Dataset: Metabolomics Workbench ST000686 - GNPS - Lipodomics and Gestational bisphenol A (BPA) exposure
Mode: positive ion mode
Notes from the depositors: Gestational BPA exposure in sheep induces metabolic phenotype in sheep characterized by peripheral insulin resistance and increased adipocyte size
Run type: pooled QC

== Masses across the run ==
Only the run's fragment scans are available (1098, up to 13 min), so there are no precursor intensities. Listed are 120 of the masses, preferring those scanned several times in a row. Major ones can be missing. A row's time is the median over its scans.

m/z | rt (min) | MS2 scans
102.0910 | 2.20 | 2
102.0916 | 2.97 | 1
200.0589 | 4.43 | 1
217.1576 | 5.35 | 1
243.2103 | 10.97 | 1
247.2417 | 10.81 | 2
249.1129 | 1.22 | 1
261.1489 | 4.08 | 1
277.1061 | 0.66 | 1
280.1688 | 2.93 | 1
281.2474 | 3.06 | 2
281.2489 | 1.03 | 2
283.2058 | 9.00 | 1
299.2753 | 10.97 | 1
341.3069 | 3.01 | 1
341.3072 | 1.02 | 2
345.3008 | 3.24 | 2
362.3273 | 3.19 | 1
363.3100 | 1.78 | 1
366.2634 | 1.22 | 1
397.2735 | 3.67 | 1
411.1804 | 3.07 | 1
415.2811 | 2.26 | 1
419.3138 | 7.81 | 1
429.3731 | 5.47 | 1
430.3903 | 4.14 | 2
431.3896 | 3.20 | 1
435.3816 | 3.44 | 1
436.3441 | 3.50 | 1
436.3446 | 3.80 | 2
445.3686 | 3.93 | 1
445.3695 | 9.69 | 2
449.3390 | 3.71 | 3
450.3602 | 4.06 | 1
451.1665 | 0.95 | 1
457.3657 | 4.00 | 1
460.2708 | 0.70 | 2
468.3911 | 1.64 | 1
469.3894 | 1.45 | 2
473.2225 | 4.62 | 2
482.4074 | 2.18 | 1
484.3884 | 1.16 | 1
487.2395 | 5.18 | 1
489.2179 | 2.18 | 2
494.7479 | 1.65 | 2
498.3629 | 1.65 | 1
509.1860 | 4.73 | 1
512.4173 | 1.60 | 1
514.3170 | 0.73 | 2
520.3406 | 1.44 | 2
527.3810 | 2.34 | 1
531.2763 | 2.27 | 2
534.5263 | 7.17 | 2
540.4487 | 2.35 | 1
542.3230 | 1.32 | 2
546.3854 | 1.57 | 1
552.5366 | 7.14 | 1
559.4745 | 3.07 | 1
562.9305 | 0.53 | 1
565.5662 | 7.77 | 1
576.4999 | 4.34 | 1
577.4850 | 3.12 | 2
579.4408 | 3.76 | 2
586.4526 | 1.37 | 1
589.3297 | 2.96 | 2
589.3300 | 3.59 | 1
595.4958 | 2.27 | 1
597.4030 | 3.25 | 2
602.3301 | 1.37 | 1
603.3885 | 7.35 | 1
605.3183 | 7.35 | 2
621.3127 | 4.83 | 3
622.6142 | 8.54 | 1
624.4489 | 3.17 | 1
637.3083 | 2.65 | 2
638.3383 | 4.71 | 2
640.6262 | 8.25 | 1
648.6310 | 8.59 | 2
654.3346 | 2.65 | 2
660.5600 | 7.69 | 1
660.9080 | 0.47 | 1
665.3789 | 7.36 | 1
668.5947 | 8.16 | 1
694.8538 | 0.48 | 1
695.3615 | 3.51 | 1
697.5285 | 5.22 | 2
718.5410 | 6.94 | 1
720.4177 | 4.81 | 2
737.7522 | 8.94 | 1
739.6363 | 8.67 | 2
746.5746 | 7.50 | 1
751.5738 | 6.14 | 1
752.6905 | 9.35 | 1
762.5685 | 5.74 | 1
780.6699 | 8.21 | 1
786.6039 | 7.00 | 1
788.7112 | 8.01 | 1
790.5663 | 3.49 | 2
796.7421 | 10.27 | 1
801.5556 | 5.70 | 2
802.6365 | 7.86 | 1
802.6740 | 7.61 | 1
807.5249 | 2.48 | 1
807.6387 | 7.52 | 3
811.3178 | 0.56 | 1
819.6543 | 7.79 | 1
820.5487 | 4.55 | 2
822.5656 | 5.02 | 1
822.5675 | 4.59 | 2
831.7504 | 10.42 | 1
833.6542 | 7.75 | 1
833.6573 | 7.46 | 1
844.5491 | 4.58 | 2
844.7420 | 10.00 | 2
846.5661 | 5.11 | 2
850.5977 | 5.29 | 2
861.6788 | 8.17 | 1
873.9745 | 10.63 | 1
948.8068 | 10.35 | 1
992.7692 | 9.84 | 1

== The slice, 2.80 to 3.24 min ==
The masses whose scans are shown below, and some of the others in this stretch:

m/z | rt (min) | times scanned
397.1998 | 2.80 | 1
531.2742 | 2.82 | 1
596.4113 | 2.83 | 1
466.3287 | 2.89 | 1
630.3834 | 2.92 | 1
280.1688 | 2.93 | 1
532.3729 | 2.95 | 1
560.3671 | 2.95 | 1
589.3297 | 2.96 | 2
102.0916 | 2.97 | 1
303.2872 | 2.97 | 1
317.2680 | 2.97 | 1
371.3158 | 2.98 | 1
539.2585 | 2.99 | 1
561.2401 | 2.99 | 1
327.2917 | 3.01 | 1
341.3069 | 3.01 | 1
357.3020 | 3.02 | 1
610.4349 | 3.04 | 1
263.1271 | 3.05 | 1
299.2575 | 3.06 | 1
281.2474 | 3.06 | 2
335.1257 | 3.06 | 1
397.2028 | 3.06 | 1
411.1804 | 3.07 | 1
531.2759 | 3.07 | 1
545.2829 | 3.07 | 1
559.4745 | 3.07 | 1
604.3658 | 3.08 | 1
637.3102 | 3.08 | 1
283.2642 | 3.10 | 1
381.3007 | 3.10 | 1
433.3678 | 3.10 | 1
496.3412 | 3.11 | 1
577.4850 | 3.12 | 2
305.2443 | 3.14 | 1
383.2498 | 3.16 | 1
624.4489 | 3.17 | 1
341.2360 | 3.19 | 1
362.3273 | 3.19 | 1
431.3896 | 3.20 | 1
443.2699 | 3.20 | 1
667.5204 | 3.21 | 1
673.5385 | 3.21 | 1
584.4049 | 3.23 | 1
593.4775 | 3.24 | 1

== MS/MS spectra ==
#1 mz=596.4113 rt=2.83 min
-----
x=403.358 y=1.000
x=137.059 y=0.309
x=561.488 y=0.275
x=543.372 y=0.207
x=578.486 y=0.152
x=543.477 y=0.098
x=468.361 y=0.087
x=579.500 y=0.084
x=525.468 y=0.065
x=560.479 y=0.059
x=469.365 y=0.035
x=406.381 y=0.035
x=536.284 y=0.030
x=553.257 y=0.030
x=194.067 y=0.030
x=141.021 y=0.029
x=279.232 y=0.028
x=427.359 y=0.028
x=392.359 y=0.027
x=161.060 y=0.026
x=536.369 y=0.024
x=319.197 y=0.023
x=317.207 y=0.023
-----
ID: C33H58NO8+; most likely C33H54O8 as [M+NH4]+. No structure assigned. Estimated probability 0.97.
Peak formulas, by exact mass: 543.372 C33H51O6+ (2 H2O + NH3 lost); 403.358 C27H47O2+; 137.059 C8H9O2+

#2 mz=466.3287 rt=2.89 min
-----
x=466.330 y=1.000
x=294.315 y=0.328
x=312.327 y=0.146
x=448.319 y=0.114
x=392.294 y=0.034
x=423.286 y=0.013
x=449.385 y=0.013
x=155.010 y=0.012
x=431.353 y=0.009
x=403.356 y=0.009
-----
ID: C23H49NO6P+; most likely C23H48NO6P as [M+H]+. No structure assigned. Estimated probability 0.98. Likely class: Glycerophospholipids.
Peak formulas, by exact mass: 466.330 precursor; 448.319 C23H47NO5P+ (H2O lost); 423.286 C21H44O6P+ (C2H5N lost); 392.294 C20H43NO4P+ (C3H6O2 lost); 312.327 C20H42NO+; 294.315 C20H40N+

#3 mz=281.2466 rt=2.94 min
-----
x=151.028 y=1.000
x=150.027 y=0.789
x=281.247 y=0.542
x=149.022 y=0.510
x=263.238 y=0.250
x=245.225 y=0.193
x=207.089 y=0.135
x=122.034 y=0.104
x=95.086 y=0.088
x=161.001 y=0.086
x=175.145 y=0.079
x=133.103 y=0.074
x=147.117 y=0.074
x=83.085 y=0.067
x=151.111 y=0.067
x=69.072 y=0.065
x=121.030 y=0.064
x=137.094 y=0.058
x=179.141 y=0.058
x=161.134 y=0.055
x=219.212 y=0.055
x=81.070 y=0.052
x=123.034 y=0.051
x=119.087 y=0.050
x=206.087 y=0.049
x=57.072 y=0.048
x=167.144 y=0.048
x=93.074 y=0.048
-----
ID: Precursor loses 2 H2O to 245.225. Low-mass fragments fit 95.086 C7H11+, 83.085 C6H11+.

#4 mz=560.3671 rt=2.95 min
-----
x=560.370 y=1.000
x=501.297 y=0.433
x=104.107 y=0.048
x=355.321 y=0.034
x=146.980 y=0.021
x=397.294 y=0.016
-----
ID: C27H56NNaO7P+; most likely C27H56NO7P as [M+Na]+. No structure assigned. Estimated probability 0.95.
Peak formulas, by exact mass: 560.370 precursor; 501.297 C24H47NaO7P+ (C3H9N lost); 355.321 C22H43O3+; 104.107 C5H14NO+

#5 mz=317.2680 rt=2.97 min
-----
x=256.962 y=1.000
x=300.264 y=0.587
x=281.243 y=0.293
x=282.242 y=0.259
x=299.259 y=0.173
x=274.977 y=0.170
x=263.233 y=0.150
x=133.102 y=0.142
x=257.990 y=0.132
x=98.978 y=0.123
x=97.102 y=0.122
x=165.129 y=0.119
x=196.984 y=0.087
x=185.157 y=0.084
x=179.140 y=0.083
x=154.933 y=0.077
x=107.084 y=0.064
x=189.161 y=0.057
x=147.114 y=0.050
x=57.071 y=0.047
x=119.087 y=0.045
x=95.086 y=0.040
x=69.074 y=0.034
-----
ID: Best ion formula, uncertain: C18H37O4+. A better scan would help confirm this.

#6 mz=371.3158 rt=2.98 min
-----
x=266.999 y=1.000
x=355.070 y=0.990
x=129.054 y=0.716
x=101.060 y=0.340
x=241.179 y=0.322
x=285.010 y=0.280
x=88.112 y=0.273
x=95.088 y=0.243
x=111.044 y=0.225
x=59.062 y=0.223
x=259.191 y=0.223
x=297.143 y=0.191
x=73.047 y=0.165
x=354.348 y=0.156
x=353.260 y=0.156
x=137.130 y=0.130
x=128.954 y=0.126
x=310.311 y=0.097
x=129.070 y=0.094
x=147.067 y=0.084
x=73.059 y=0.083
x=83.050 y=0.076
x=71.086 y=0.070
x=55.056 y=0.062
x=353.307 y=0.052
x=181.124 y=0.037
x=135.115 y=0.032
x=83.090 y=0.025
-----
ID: The ion is C22H43O4+.

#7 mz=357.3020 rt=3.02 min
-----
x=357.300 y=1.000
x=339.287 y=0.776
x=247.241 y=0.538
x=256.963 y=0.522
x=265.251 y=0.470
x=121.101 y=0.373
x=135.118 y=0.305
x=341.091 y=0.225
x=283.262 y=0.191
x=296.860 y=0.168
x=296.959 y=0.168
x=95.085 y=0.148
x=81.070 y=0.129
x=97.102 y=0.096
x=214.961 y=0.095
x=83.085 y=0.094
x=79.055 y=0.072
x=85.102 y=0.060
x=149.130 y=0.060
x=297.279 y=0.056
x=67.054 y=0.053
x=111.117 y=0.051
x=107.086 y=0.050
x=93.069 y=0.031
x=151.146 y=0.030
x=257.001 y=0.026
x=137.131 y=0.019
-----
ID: C21H41O4+; most likely C21H40O4 as [M+H]+. No structure assigned. Estimated probability 0.97. Likely class: Glycerolipids.
Peak formulas, by exact mass: 357.300 precursor; 339.287 C21H39O3+ (H2O lost); 297.279 C19H37O2+ (C2H4O2 lost); 283.262 C18H35O2+ (C3H6O2 lost); 265.251 C18H33O+ (C3H8O3 lost); 247.241 C18H31+; 135.118 C10H15+; 121.101 C9H13+; 111.117 C8H15+; 107.086 C8H11+; 97.102 C7H13+; 95.085 C7H11+; 93.069 C7H9+; 85.102 C6H13+; 83.085 C6H11+; 81.070 C6H9+; 79.055 C6H7+; 67.054 C5H7+

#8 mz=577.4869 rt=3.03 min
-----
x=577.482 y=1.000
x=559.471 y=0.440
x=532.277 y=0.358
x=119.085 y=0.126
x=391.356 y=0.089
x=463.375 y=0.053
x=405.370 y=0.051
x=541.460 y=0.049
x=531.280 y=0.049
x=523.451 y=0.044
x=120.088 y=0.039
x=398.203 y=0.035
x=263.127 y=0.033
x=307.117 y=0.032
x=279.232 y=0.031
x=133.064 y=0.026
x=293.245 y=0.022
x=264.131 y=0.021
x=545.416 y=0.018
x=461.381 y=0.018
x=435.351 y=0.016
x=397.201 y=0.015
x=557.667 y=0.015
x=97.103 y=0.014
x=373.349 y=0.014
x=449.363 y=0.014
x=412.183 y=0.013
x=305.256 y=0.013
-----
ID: Precursor loses H2O to 559.471, 2 H2O to 541.460, 3 H2O to 523.451.

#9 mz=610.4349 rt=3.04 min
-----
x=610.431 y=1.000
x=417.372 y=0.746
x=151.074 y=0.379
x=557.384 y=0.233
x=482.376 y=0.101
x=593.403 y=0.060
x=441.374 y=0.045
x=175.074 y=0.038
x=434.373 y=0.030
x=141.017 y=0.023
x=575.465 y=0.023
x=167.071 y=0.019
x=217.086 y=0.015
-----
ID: C34H60NO8+; most likely C34H56O8 as [M+NH4]+. No structure assigned. Estimated probability 1.00. Likely class: Prenol lipids.
Peak formulas, by exact mass: 610.431 precursor; 593.403 C34H57O8+ (NH3 lost); 557.384 C34H53O6+ (2 H2O + NH3 lost); 441.374 C30H49O2+; 417.372 C28H49O2+; 175.074 C11H11O2+; 151.074 C9H11O2+
Ranked candidates for C34H56O8 [M+NH4]+: Cc1c(OC2OC(C(=O)O)C(O)C(O)C2O)cc2c(c1C)OC(C)(CCCC(C)CCCC(C)CCCC(C)C)CC2 (in silico): 0.19; other: 0.81

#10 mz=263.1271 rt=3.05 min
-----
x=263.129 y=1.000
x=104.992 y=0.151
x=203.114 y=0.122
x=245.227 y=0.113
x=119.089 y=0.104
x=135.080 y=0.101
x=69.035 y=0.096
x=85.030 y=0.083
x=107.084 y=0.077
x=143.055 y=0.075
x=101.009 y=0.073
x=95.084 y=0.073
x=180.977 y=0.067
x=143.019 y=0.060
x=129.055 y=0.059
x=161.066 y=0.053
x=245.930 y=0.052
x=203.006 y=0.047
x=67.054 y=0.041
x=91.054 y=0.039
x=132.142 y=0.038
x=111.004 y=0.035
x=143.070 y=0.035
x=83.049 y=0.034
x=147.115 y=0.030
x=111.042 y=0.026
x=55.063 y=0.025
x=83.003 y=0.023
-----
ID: Best ion formula, uncertain: C15H19O4+. A better scan would help confirm this.

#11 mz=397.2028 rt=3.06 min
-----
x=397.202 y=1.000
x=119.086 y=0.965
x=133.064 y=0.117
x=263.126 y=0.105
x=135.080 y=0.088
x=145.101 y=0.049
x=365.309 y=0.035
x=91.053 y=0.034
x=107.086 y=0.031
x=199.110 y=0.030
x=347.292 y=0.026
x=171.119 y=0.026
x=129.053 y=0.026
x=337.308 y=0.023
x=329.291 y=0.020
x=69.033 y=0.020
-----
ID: The ion is C24H29O5+. Estimated probability 0.94.
Peak formulas, by exact mass: 397.202 precursor; 263.126 C15H19O4+; 145.101 C11H13+; 135.080 C9H11O+; 133.064 C9H9O+; 119.086 C9H11+
Ranked candidates for C24H30O6 [M+H-H2O]+: Dimethyldibenzylidene sorbitol, Cc1ccc(C2OC3COC(c4ccc(C)c(C)c4)OC3C(C(O)CO)O2)cc1C: 0.21; Cc1ccc(C)c(C2OC3COC(c4cc(C)ccc4C)OC3C(C(O)CO)O2)c1: 0.04; other: 0.75

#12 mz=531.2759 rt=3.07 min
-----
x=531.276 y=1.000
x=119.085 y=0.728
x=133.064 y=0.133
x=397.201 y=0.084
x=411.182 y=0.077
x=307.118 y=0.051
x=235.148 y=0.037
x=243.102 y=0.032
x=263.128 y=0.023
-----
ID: Formula candidates: C33H39O6+ 0.14. Low-mass fragments fit 119.085 C9H11+.

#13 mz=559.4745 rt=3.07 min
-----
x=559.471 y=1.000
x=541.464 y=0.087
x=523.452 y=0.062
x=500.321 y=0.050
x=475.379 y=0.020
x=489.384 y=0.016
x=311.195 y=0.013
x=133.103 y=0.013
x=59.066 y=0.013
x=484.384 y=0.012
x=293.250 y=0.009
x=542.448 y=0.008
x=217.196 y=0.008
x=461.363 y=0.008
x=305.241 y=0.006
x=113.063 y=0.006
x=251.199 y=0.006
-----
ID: Best ion formula, uncertain: C36H63O4+. A better scan would help confirm this. Estimated probability 0.85.
Peak formulas, by exact mass: 559.471 precursor; 541.464 C36H61O3+ (H2O lost); 523.452 C36H59O2+ (2 H2O lost); 475.379 C30H51O4+ (C6H12 lost); 461.363 C29H49O4+ (C7H14 lost); 251.199 C16H27O2+; 217.196 C16H25+

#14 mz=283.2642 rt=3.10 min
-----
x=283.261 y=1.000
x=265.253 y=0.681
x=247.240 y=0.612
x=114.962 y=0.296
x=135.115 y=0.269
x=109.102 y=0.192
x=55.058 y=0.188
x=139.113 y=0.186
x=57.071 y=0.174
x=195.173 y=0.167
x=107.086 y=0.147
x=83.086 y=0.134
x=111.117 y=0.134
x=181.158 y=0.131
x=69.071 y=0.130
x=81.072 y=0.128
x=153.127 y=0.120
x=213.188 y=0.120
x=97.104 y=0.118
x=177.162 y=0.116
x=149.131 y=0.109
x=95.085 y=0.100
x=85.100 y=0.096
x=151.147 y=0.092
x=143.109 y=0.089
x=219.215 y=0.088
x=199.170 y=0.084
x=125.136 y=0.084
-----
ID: The ion is C18H35O2+. Estimated probability 1.00.
Peak formulas, by exact mass: 283.261 precursor; 265.253 C18H33O+ (H2O lost); 247.240 C18H31+ (2 H2O lost); 199.170 C12H23O2+ (C6H12 lost); 195.173 C13H23O+ (C5H12O lost); 181.158 C12H21O+; 153.127 C10H17O+; 151.147 C11H19+; 111.117 C8H15+; 109.102 C8H13+; 107.086 C8H11+; 95.085 C7H11+; 85.100 C6H13+; 83.086 C6H11+; 69.071 C5H9+; 57.071 C4H9+

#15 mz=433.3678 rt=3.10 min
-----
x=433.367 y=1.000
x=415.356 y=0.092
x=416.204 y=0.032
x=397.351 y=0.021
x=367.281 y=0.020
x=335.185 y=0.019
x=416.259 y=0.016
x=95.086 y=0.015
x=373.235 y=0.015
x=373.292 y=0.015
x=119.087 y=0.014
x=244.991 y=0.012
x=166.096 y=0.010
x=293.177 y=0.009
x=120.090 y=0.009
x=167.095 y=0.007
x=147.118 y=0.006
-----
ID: Precursor loses H2O to 415.356. Low-mass fragments fit 147.118 C11H15+, 95.086 C7H11+.

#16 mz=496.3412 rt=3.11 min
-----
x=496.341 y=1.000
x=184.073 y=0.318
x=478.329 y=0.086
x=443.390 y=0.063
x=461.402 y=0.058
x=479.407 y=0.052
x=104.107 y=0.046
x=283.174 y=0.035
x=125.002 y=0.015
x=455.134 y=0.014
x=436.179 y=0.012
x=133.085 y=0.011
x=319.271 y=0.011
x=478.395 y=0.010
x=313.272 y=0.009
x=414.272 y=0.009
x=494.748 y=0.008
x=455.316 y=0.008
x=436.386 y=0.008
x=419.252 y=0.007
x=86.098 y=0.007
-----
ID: Fragments are those of a lysophosphatidylcholine. Mass fits LPC 16:0, C24H50NO7P, as [M+H]+.
Peak formulas, by exact mass: 496.341 precursor; 478.329 C24H49NO6P+ (H2O lost); 184.073 C5H15NO4P+; 104.107 C5H14NO+

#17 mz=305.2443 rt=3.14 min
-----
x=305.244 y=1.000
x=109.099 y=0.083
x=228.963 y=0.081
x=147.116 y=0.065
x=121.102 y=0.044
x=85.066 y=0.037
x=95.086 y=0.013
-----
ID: Best ion formula, uncertain: C18H34NaO2+. Another ion of the same compound would help confirm this. Estimated probability 0.86.
Peak formulas, by exact mass: 305.244 precursor; 147.116 C11H15+; 121.102 C9H13+; 95.086 C7H11+; 85.066 C5H9O+

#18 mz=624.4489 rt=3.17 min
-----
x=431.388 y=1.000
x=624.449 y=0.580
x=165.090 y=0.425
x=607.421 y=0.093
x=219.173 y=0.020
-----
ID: C35H62NO8+; most likely C35H58O8 as [M+NH4]+. No structure assigned. Estimated probability 1.00. Likely class: Prenol lipids.
Peak formulas, by exact mass: 624.449 precursor; 607.421 C35H59O8+ (NH3 lost); 431.388 C29H51O2+; 165.090 C10H13O2+
Ranked candidates for C35H58O8 [M+NH4]+: Cc1c(C)c2c(c(C)c1OC1OC(C(=O)O)C(O)C(O)C1O)CCC(C)(CCCC(C)CCCC(C)CCCC(C)C)O2 (in silico): 0.23; other: 0.77

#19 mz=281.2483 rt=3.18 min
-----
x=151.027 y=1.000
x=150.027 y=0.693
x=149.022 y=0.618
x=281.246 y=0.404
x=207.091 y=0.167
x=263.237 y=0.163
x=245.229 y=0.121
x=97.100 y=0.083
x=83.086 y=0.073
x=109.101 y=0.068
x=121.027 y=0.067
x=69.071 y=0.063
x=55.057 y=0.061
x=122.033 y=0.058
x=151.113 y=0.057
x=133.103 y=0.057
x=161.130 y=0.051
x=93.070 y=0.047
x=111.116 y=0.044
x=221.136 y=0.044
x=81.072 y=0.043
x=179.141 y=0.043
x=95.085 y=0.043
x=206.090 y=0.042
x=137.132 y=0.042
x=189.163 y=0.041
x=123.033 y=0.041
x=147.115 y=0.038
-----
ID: Best ion formula, uncertain: C18H33O2+. Another ion of the same compound would help confirm this. Much of the strong signal is not assigned to this ion.

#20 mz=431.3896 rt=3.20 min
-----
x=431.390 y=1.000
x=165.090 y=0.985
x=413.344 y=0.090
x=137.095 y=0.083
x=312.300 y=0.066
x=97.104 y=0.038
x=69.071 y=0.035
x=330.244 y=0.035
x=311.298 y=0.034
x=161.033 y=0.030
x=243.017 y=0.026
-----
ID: Tentatively alpha-Tocopherol, Cc1c(C)c2c(c(C)c1O)CCC(C)(CCCC(C)CCCC(C)CCCC(C)C)O2 or a related isomer (C29H50O2, [M+H]+). Estimated probability 0.61. Likely class: Prenol lipids.
Peak formulas, by exact mass: 431.390 precursor; 165.090 C10H13O2+; 137.095 C9H13O+

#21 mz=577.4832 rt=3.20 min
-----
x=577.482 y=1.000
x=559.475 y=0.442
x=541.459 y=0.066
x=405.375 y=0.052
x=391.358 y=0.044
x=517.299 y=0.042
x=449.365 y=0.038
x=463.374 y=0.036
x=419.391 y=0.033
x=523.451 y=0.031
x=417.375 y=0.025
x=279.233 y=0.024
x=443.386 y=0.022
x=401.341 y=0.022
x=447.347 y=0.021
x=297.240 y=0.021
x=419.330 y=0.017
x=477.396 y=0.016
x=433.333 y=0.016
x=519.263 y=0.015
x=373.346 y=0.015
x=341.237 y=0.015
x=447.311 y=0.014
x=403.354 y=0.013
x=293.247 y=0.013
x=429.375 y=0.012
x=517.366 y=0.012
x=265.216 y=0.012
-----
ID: Best ion formula, uncertain: C36H65O5+. Estimated probability 0.56.
Peak formulas, by exact mass: 577.482 precursor; 559.475 C36H63O4+ (H2O lost); 541.459 C36H61O3+ (2 H2O lost); 523.451 C36H59O2+ (3 H2O lost); 463.374 C29H51O4+; 449.365 C28H49O4+; 447.347 C28H47O4+; 443.386 C30H51O2+; 419.391 C28H51O2+; 417.375 C28H49O2+; 405.375 C27H49O2+; 401.341 C27H45O2+; 391.358 C26H47O2+; 297.240 C18H33O3+; 279.233 C18H31O2+

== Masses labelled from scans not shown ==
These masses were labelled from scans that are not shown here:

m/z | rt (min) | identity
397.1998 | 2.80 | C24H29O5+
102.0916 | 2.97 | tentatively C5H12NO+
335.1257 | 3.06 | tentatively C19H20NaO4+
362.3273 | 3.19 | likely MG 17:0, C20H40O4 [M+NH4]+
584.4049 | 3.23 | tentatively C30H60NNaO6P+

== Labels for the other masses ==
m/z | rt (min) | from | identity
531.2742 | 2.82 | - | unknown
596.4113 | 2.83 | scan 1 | probably C33H54O8 [M+NH4]+
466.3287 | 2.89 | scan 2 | probably C23H48NO6P [M+H]+
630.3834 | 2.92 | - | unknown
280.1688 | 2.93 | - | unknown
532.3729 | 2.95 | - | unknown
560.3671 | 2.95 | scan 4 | probably C27H56NO7P [M+Na]+
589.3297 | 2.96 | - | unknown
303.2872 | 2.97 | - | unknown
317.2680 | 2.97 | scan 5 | tentatively C18H37O4+
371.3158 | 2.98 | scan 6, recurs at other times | probably C22H43O4+ (perhaps background, or a peak's tail)
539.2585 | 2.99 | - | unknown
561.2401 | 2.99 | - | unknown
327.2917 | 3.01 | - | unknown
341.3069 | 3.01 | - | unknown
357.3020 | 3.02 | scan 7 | probably C21H40O4 [M+H]+
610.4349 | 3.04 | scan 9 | probably C34H56O8 [M+NH4]+
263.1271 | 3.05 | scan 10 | tentatively C15H19O4+
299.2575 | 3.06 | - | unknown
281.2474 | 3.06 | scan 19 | tentatively C18H33O2+ (the spectrum may be mixed)
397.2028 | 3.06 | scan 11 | C24H29O5+
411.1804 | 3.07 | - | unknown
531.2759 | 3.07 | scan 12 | unknown
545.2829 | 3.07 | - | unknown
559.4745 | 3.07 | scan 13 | tentatively C36H63O4+
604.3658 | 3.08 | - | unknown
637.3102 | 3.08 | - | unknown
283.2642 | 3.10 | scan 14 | C18H35O2+
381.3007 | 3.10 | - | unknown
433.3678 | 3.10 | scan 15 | unknown
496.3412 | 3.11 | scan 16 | LPC 16:0, C24H50NO7P [M+H]+
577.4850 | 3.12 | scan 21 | tentatively C36H65O5+
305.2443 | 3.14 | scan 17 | tentatively C18H34NaO2+
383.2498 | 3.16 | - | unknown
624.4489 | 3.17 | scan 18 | probably C35H58O8 [M+NH4]+
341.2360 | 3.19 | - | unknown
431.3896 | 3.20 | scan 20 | tentatively alpha-Tocopherol or an isomer, C29H50O2 [M+H]+
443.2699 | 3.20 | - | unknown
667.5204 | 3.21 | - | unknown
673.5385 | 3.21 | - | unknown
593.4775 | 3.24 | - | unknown